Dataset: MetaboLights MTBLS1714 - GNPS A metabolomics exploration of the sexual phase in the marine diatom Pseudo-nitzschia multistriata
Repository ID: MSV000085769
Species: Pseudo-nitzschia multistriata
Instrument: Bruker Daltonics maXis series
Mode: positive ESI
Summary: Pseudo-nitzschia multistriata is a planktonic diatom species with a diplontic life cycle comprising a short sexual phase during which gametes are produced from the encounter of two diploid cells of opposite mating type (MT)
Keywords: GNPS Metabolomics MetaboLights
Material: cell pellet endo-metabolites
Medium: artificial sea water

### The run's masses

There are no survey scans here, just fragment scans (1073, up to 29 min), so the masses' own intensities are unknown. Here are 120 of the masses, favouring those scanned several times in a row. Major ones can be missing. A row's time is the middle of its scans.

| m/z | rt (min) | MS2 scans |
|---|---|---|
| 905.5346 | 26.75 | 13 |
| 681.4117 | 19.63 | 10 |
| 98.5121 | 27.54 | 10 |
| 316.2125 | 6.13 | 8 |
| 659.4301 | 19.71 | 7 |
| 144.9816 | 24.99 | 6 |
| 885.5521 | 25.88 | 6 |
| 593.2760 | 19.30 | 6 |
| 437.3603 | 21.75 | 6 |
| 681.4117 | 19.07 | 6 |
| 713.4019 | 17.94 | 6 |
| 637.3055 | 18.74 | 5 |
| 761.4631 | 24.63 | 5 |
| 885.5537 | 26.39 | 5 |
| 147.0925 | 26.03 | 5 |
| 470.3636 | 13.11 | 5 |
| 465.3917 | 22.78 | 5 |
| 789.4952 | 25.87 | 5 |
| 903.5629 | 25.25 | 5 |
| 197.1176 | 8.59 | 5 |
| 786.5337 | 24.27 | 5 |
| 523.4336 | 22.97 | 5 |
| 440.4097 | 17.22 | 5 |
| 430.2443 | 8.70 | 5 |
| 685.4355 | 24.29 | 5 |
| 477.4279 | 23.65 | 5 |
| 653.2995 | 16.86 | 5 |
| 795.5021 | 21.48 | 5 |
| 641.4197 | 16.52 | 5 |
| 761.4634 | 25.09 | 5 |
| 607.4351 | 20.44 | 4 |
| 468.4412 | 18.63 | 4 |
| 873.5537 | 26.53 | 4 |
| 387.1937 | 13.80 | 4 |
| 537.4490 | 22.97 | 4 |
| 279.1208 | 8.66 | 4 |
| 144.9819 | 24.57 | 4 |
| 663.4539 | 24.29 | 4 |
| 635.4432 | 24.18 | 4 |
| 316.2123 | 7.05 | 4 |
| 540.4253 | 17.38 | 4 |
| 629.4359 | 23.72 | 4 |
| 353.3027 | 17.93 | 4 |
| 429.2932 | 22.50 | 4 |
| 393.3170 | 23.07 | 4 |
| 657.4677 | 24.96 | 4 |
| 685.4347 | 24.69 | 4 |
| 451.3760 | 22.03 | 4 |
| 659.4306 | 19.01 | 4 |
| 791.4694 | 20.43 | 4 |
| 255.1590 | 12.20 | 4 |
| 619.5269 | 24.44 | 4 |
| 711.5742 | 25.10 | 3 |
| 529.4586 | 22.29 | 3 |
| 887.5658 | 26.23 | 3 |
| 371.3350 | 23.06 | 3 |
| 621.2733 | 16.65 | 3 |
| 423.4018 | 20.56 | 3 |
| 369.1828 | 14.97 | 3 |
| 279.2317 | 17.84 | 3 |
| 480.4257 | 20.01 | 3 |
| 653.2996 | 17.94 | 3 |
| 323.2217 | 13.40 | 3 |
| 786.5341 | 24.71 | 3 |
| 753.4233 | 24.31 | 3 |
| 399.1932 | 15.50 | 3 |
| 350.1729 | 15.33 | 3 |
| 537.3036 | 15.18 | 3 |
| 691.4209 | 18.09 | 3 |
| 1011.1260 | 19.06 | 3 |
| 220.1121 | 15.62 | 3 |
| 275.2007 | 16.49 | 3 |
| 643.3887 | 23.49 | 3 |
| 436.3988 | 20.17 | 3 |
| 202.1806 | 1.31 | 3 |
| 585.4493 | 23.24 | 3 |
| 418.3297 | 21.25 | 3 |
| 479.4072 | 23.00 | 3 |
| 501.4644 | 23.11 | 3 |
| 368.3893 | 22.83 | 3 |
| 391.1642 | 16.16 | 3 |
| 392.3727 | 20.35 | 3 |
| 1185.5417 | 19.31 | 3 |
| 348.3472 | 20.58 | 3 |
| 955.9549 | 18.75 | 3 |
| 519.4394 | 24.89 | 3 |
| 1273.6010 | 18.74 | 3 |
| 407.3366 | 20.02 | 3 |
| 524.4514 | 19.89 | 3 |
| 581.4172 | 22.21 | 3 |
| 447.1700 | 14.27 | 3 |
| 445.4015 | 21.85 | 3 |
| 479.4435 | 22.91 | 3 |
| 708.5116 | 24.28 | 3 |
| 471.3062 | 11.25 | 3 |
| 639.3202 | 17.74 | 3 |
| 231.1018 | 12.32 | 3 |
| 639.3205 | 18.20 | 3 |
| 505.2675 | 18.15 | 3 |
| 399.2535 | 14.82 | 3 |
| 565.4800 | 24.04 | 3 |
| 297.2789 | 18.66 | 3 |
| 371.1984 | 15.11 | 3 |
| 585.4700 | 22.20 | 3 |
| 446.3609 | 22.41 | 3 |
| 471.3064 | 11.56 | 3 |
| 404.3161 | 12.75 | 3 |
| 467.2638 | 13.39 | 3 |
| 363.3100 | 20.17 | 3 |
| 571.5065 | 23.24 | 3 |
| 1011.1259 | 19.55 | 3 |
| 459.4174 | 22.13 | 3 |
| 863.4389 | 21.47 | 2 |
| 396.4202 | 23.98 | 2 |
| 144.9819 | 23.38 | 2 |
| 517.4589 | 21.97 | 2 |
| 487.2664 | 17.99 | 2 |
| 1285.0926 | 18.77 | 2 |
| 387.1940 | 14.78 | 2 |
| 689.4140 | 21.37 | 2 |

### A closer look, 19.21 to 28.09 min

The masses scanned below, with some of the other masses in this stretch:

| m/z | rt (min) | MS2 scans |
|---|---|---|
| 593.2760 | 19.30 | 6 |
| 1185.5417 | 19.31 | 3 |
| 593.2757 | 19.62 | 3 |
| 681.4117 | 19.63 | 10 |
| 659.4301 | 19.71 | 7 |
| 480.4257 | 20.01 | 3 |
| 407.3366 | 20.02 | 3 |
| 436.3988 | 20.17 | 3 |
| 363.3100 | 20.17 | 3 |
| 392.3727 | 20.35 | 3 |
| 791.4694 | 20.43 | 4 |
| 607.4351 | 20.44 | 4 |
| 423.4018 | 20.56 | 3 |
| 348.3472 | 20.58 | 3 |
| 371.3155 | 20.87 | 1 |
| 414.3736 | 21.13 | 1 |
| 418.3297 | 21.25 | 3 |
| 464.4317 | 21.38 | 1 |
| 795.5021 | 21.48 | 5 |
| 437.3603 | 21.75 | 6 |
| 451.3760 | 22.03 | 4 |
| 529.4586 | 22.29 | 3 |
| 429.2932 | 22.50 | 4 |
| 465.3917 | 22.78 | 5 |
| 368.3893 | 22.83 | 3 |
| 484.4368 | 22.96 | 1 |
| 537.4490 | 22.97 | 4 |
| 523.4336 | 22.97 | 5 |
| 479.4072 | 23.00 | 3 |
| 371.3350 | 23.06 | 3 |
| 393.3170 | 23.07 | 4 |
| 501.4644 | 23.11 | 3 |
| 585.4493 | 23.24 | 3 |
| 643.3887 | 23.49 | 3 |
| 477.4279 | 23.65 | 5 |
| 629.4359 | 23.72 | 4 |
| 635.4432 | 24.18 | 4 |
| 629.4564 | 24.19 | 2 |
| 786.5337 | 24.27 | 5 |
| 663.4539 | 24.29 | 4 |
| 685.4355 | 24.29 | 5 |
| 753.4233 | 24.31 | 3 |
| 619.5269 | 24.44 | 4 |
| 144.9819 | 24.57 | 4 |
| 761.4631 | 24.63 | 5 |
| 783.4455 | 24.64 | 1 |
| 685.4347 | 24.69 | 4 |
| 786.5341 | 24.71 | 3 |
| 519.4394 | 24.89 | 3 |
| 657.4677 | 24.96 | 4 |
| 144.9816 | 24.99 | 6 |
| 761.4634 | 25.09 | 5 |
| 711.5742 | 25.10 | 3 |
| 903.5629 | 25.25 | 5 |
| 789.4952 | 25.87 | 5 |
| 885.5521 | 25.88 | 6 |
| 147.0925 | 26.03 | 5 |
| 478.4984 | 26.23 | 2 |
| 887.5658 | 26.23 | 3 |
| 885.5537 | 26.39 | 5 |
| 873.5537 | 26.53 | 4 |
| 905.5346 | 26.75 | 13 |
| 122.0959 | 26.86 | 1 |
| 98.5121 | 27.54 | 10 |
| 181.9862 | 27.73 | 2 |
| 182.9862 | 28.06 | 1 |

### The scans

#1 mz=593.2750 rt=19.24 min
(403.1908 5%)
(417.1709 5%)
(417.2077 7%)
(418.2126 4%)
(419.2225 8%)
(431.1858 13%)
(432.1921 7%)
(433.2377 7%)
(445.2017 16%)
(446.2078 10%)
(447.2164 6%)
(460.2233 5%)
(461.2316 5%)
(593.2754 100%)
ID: Likely formula C35H36N4O5 ([M+H]+, ion C35H37N4O5+). Estimated probability 0.82. Class: Tetrapyrroles and derivatives.
Peak assignments:
418.2126 C25H28N3O3+
432.1921 C25H26N3O4+
446.2078 C26H28N3O4+
460.2233 C27H30N3O4+
593.2754 precursor

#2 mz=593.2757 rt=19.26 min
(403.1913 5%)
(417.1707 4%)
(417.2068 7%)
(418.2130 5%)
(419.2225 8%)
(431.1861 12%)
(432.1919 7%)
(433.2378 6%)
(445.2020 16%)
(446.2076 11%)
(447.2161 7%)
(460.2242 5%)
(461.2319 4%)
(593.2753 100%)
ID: Likely formula C35H36N4O5 ([M+H]+, ion C35H37N4O5+). Estimated probability 0.82. Class: Tetrapyrroles and derivatives.
Peak assignments:
418.2130 C25H28N3O3+
432.1919 C25H26N3O4+
446.2076 C26H28N3O4+
593.2753 precursor

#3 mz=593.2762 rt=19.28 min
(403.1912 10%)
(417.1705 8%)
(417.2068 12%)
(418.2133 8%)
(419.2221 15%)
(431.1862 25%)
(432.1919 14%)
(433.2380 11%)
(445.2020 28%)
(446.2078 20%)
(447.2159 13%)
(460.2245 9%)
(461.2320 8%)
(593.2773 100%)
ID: Likely formula C35H36N4O5 ([M+H]+, ion C35H37N4O5+). Estimated probability 0.82. Class: Tetrapyrroles and derivatives.
Peak assignments:
418.2133 C25H28N3O3+
432.1919 C25H26N3O4+
446.2078 C26H28N3O4+
593.2773 precursor

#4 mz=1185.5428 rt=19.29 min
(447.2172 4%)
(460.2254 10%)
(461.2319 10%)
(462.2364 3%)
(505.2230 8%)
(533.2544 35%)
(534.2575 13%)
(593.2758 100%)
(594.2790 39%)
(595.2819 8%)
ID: Appears at about the same time as scan 1, and together they fit one molecule, C35H36N4O5, as [M+H]+ there and [2M+H]+ here. That would make the ion C70H73N8O10+.

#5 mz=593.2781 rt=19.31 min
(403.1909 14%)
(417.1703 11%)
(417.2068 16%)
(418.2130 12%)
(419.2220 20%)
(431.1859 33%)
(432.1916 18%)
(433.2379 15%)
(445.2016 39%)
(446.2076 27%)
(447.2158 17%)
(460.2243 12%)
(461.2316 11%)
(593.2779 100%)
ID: Likely formula C35H36N4O5 ([M+H]+, ion C35H37N4O5+). Estimated probability 0.82. Class: Tetrapyrroles and derivatives.
Peak assignments:
418.2130 C25H28N3O3+
432.1916 C25H26N3O4+
446.2076 C26H28N3O4+
593.2779 precursor

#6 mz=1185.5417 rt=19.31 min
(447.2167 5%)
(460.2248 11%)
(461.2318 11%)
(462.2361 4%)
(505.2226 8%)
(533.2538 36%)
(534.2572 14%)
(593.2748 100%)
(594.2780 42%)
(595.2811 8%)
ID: Elutes with scan 1, and together they fit one molecule, C35H36N4O5, as [M+H]+ there and [2M+H]+ here. The ion is then C70H73N8O10+.

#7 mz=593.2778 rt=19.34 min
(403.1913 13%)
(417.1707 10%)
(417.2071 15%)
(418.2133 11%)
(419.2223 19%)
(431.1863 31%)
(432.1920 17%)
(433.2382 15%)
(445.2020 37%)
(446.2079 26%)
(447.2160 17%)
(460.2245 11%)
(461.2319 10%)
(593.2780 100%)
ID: Likely formula C35H36N4O5 ([M+H]+, ion C35H37N4O5+). Estimated probability 0.82. Class: Tetrapyrroles and derivatives.
Peak assignments:
418.2133 C25H28N3O3+
432.1920 C25H26N3O4+
446.2079 C26H28N3O4+
593.2780 precursor

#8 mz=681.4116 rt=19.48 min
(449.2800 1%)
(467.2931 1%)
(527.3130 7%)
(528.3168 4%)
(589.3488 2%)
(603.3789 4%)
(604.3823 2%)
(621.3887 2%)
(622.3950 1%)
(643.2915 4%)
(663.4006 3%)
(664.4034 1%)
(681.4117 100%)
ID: Likely Fucoxanthin, CC(=O)OC1CC(C)(C)C(=C=CC(C)=CC=CC(C)=CC=CC=C(C)C=CC=C(C)C(=O)CC23OC2(C)CC(O)CC3(C)C)C(C)(O)C1 (C42H58O6, [M+Na]+). Estimated probability 0.80. Class: Prenol lipids.
Chance of each structure for C42H58O6 [M+Na]+:
Fucoxanthin, CC(=O)OC1CC(C)(C)C(=C=CC(C)=CC=CC(C)=CC=CC=C(C)C=CC=C(C)C(=O)CC23OC2(C)CC(O)CC3(C)C)C(C)(O)C1 0.80
CC(=O)OC1CC(C)(C)C2(C=CC(C)=CC=CC(C)=CC=CC=C(C)C=CC=C(C)C(=O)CC34OC3(C)CC(O)CC4(C)C)OC2(C)C1 0.03
other 0.17
Peak assignments:
449.2800 C31H38NaO+
603.3789 C40H52NaO3+
621.3887 C40H54NaO4+
663.4006 C42H56NaO5+
681.4117 precursor

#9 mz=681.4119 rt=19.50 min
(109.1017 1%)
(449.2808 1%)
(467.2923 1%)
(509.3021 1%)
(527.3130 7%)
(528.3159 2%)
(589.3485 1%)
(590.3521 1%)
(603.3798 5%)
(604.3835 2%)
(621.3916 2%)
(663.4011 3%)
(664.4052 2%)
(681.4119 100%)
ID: Likely Fucoxanthin, CC(=O)OC1CC(C)(C)C(=C=CC(C)=CC=CC(C)=CC=CC=C(C)C=CC=C(C)C(=O)CC23OC2(C)CC(O)CC3(C)C)C(C)(O)C1 (C42H58O6, [M+Na]+). Estimated probability 0.81. Class: Prenol lipids.
Chance of each structure for C42H58O6 [M+Na]+:
Fucoxanthin, CC(=O)OC1CC(C)(C)C(=C=CC(C)=CC=CC(C)=CC=CC=C(C)C=CC=C(C)C(=O)CC23OC2(C)CC(O)CC3(C)C)C(C)(O)C1 0.81
CC(=O)OC1CC(C)(C)C2(C=CC(C)=CC=CC(C)=CC=CC=C(C)C=CC=C(C)C(=O)CC34OC3(C)CC(O)CC4(C)C)OC2(C)C1 0.03
other 0.16
Peak assignments:
109.1017 C8H13+
449.2808 C31H38NaO+
589.3485 C35H50NaO6+
621.3916 C40H54NaO4+
663.4011 C42H56NaO5+
681.4119 precursor

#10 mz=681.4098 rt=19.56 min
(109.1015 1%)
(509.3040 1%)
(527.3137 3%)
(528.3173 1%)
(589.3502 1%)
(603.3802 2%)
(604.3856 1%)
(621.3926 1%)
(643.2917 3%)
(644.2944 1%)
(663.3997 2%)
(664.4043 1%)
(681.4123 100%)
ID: Composition C42H58NaO6+; not identified further. Estimated probability 0.97. Class: Prenol lipids.
Peak assignments:
109.1015 C8H13+
621.3926 C40H54NaO4+
663.3997 C42H56NaO5+
681.4123 precursor

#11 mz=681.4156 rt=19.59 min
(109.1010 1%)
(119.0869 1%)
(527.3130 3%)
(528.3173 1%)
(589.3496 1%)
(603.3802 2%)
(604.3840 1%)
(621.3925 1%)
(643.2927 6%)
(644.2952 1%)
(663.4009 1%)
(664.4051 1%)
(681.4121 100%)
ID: Composition C42H58NaO6+; not identified further.

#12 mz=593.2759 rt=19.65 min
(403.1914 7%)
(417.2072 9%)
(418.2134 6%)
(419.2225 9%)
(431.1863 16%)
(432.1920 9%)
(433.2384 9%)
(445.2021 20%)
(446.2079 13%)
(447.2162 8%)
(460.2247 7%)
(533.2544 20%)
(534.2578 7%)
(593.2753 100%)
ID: Likely formula C35H36N4O5 ([M+H]+, ion C35H37N4O5+). Estimated probability 0.82. Class: Tetrapyrroles and derivatives.
Peak assignments:
418.2134 C25H28N3O3+
432.1920 C25H26N3O4+
446.2079 C26H28N3O4+
533.2544 C33H33N4O3+
593.2753 precursor

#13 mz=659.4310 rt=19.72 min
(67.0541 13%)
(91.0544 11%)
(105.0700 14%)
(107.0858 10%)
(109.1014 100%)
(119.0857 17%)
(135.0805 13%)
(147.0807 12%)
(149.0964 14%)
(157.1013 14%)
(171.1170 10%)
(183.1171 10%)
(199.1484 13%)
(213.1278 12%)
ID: This mass peaks at the same time as that of scan 8, and together they fit one molecule, C42H58O6, as [M+Na]+ there and [M+H]+ here. [M+H]+, C42H58O6, CC(=O)OC1CC(C)(C)C(=C=CC(C)=CC=CC(C)=CC=CC=C(C)C=CC=C(C)C(=O)CC23OC2(C)CC(O)CC3(C)C)C(C)(O)C1, Fucoxanthin [level 2]. Belongs to Prenol lipids.
Peak assignments:
67.0541 C5H7+
105.0700 C8H9+
107.0858 C8H11+
109.1014 C8H13+
119.0857 C9H11+
135.0805 C9H11O+
147.0807 C10H11O+
149.0964 C10H13O+
157.1013 C12H13+
171.1170 C13H15+
183.1171 C14H15+
199.1484 C15H19+
213.1278 C15H17O+

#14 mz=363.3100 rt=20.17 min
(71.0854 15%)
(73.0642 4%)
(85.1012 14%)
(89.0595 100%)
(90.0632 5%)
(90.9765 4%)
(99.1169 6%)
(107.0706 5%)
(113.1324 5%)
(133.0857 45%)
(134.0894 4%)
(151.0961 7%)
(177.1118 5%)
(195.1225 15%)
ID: Composition C20H43O5+; not identified further. Estimated probability 1.00. Class: Organooxygen compounds.
Peak assignments:
71.0854 C5H11+
85.1012 C6H13+
99.1169 C7H15+
107.0706 C4H11O3+
113.1324 C8H17+
151.0961 C6H15O4+
195.1225 C8H19O5+

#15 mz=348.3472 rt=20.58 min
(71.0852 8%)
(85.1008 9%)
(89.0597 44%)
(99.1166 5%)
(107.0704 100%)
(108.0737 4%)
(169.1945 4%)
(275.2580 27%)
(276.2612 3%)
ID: Likely formula C20H42O3 ([M+NH4]+, ion C20H46NO3+). Estimated probability 0.90. Class: Organooxygen compounds.
Peak assignments:
71.0852 C5H11+
85.1008 C6H13+
99.1166 C7H15+
107.0704 C4H11O3+
169.1945 C12H25+
275.2580 C16H35O3+

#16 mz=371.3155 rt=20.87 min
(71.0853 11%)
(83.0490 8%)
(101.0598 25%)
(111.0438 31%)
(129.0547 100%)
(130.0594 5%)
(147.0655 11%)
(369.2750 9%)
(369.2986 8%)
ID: Putatively Di(2-ethylhexyl) adipate (C22H42O4, [M+H]+): CCCCC(CC)COC(=O)CCCCC(=O)OCC(CC)CCCC. Belongs to Lipids and lipid-like molecules / Fatty Acyls.
Peak assignments:
71.0853 C5H11+
83.0490 C5H7O+
101.0598 C5H9O2+
111.0438 C6H7O2+
129.0547 C6H9O3+
147.0655 C6H11O4+

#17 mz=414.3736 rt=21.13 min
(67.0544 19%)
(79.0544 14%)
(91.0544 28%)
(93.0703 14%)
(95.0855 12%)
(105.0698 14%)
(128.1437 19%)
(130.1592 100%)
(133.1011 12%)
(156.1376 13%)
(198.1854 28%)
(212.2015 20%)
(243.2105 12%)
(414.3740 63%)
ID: Likely formula C28H47NO ([M+H]+, ion C28H48NO+). Estimated probability 0.80.
Chance of each structure for C28H47NO [M+H]+:
CCC=CCC=CCC=CCC=CCC=CCCCC(=O)N(CCCC)CCCC (in silico) 0.14
CCC=CCC=CCC=CCC=CCC=CCCCC(=O)NCCCCCCCC (in silico) 0.06
other 0.80
Peak assignments:
67.0544 C5H7+
79.0544 C6H7+
91.0544 C7H7+
93.0703 C7H9+
95.0855 C7H11+
105.0698 C8H9+
128.1437 C8H18N+
130.1592 C8H20N+
133.1011 C10H13+
156.1376 C9H18NO+
198.1854 C12H24NO+
212.2015 C13H26NO+
243.2105 C18H27+
414.3740 precursor

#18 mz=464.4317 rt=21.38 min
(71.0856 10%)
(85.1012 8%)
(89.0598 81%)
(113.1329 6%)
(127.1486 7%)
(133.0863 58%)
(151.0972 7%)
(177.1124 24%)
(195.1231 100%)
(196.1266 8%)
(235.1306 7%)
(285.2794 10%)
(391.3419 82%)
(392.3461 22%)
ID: Likely formula C26H54O5 ([M+NH4]+, ion C26H58NO5+). Estimated probability 0.98. Class: Organooxygen compounds.
Chance of each structure for C26H54O5 [M+NH4]+:
2-[2-[2-(2-octadecoxyethoxy)ethoxy]ethoxy]ethanol, CCCCCCCCCCCCCCCCCCOCCOCCOCCOCCO 0.09
CCCCCCCCCCCCCCOCCOCCOCCOCCOC(C)(C)C (in silico) 0.03
other 0.88
Peak assignments:
71.0856 C5H11+
85.1012 C6H13+
113.1329 C8H17+
127.1486 C9H19+
151.0972 C6H15O4+
195.1231 C8H19O5+
391.3419 C22H47O5+

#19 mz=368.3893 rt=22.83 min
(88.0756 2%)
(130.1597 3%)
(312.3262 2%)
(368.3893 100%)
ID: Likely formula C24H49NO ([M+H]+, ion C24H50NO+). Estimated probability 0.99. Class: Fatty Acyls.
Chance of each structure for C24H49NO [M+H]+:
N,N-dibutylhexadecanamide, CCCCCCCCCCCCCCCC(=O)N(CCCC)CCCC 0.18
N-octylhexadecanamide, CCCCCCCCCCCCCCCC(=O)NCCCCCCCC 0.07
other 0.75
Peak assignments:
88.0756 C4H10NO+
130.1597 C8H20N+
312.3262 C20H42NO+
368.3893 precursor

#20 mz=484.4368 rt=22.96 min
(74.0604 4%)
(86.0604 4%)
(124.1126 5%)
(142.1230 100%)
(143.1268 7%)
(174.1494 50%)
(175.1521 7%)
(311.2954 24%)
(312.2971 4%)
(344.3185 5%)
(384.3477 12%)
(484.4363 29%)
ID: Ion formula probably C29H58NO4+. Estimated probability 0.82. Class: Fatty Acyls.
Peak assignments:
124.1126 C8H14N+
142.1230 C8H16NO+
174.1494 C9H20NO2+
311.2954 C20H39O2+
344.3185 C20H42NO3+
384.3477 C23H46NO3+
484.4363 precursor

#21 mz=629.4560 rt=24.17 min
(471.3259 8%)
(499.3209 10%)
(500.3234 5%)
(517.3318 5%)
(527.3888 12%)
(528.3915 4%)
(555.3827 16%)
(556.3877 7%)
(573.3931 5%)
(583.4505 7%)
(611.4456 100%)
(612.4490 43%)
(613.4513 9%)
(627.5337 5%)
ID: Mass differences fit H2O to 611.4456. Formula candidates: C35H66O7P+ 0.60. If right, neutral C35H65O7P, [M+H]+. Under C35H66O7P+: assigned ions: 611.4456 C35H64O6P+, 583.4505 C34H64O5P+, 573.3931 C31H58O7P+, 555.3827 C31H56O6P+, 527.3888 C30H56O5P+, 517.3318 C27H50O7P+, 499.3209 C27H48O6P+, 471.3259 C26H48O5P+.

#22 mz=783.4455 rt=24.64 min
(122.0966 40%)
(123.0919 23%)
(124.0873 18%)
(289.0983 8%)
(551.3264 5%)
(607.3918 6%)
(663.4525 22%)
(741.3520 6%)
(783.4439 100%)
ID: By mass alone: 123.0919 C7H11N2+, 122.0966 C8H12N+.

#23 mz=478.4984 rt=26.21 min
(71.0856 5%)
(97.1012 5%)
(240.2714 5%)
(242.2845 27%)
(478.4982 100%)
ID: Composition C32H64NO+; not identified further. Estimated probability 0.94.
Chance of each structure for C32H63NO [M+H]+:
N-[(Z)-hexadec-9-enyl]hexadecanamide, CCCCCCC=CCCCCCCCCNC(=O)CCCCCCCCCCCCCCC 0.23
other 0.77
Peak assignments:
71.0856 C5H11+
97.1012 C7H13+
242.2845 C16H36N+
478.4982 precursor

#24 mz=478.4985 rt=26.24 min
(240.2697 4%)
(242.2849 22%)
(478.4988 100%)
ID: Composition C32H64NO+; not identified further. A better scan would help confirm this. Estimated probability 0.92.
Chance of each structure for C32H63NO [M+H]+:
N-[(Z)-hexadec-9-enyl]hexadecanamide, CCCCCCC=CCCCCCCCCNC(=O)CCCCCCCCCCCCCCC 0.19
other 0.81
Peak assignments:
240.2697 C16H34N+
242.2849 C16H36N+
478.4988 precursor

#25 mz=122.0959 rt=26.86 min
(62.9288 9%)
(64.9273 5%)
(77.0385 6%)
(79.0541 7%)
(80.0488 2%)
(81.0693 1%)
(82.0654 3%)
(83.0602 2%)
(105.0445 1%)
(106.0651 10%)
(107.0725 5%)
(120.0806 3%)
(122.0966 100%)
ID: Likely formula C8H11N ([M+H]+, ion C8H12N+). Estimated probability 0.94. Class: Pyridines and derivatives.
Chance of each structure for C8H11N [M+H]+:
2,4,6-Trimethylpyridine, Cc1cc(C)nc(C)c1 0.21
2,3,6-trimethylpyridine, Cc1ccc(C)c(C)n1 0.03
other 0.76
Peak assignments:
77.0385 C6H5+
79.0541 C6H7+
80.0488 C5H6N+
81.0693 C6H9+
82.0654 C5H8N+
106.0651 C7H8N+
107.0725 C7H9N+•
122.0966 precursor

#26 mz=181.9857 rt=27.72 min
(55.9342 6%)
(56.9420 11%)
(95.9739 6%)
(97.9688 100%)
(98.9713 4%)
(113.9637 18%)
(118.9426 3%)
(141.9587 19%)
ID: Likely inorganic or metal-containing ion. Estimated probability 0.80.

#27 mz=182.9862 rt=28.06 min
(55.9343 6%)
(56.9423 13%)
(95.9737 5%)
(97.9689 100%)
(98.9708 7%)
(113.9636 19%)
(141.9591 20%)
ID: Likely inorganic or metal-containing ion. Estimated probability 0.80.

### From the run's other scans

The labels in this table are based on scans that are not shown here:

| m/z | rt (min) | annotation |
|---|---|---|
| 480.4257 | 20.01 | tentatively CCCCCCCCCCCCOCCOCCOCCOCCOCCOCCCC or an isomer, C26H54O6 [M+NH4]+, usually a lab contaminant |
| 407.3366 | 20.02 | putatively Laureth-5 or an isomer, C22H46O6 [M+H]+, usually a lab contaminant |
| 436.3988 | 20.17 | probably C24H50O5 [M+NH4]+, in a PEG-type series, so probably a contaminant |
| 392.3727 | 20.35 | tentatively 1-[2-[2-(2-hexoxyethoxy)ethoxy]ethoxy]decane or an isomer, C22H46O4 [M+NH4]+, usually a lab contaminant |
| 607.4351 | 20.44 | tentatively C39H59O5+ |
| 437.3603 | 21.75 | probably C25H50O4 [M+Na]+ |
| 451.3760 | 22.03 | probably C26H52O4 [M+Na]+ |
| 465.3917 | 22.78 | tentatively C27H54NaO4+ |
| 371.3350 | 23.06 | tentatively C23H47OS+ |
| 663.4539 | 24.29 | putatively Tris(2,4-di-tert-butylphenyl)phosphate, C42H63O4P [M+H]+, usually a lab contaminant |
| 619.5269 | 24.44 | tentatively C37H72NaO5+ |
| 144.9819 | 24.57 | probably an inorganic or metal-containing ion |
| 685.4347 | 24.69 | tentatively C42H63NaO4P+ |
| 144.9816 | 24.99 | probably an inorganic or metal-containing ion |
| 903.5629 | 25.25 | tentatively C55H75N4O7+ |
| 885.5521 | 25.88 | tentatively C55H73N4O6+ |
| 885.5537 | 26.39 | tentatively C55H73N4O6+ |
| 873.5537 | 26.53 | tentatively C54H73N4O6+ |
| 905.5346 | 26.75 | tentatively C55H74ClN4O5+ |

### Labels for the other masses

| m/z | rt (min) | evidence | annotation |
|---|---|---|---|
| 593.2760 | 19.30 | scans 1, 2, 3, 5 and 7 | probably C35H36N4O5 [M+H]+ |
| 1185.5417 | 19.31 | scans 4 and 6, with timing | probably [2M+H]+ of the molecule that gives 593.2760 (C35H36N4O5) |
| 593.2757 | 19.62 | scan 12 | probably C35H36N4O5 [M+H]+ |
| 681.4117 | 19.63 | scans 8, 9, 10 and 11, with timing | probably [M+Na]+ of the molecule that gives 659.4301 (putatively Fucoxanthin) |
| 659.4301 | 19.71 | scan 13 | putatively Fucoxanthin, C42H58O6 [M+H]+ |
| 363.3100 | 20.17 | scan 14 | C20H43O5+ |
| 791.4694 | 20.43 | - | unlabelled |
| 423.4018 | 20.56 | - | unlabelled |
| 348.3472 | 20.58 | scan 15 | probably C20H42O3 [M+NH4]+, in a PEG-type series, so probably a contaminant |
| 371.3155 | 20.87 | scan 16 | putatively Di(2-ethylhexyl) adipate, C22H42O4 [M+H]+, usually a lab contaminant |
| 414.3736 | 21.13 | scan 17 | probably C28H47NO [M+H]+ |
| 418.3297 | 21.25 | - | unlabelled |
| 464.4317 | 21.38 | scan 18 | probably C26H54O5 [M+NH4]+ |
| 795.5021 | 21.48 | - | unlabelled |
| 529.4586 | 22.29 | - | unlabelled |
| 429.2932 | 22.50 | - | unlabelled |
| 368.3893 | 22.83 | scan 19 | probably C24H49NO [M+H]+ |
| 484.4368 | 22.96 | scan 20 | tentatively C29H58NO4+ |
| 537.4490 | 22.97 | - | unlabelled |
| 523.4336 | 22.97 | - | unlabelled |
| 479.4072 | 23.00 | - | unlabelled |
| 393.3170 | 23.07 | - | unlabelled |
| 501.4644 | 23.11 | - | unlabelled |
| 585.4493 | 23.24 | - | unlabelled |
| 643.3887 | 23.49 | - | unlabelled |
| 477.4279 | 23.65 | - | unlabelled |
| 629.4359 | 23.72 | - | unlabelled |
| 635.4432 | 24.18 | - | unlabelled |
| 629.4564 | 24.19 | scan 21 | unlabelled |
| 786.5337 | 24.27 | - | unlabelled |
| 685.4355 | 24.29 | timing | probably [M+Na]+ of the molecule that gives 663.4539 (putatively Tris(2,4-di-tert-butylphenyl)phosphate), usually a lab contaminant |
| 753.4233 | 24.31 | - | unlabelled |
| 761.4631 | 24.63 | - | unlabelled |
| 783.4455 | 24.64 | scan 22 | unlabelled |
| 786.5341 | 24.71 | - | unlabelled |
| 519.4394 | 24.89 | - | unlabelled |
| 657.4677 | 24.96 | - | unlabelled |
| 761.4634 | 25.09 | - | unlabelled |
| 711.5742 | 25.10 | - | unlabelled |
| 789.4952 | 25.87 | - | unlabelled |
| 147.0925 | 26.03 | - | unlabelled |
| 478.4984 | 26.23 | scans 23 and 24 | C32H64NO+ |
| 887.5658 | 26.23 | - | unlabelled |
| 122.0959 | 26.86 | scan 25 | probably C8H11N [M+H]+ |
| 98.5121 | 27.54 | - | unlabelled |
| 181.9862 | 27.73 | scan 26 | probably an inorganic or metal-containing ion |
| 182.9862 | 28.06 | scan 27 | probably an inorganic or metal-containing ion |

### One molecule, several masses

- At 19.30 min, 2 masses probably come from one molecule, C35H36N4O5: 593.2760 [M+H]+ and 1185.5417 [2M+H]+.
- At 19.71 min, 2 masses probably come from one molecule, putatively Fucoxanthin (C42H58O6): 659.4301 [M+H]+ and 681.4117 [M+Na]+.
- At 24.29 min, 2 masses probably come from one molecule, putatively Tris(2,4-di-tert-butylphenyl)phosphate (C42H63O4P), usually a lab contaminant: 663.4539 [M+H]+ and 685.4355 [M+Na]+.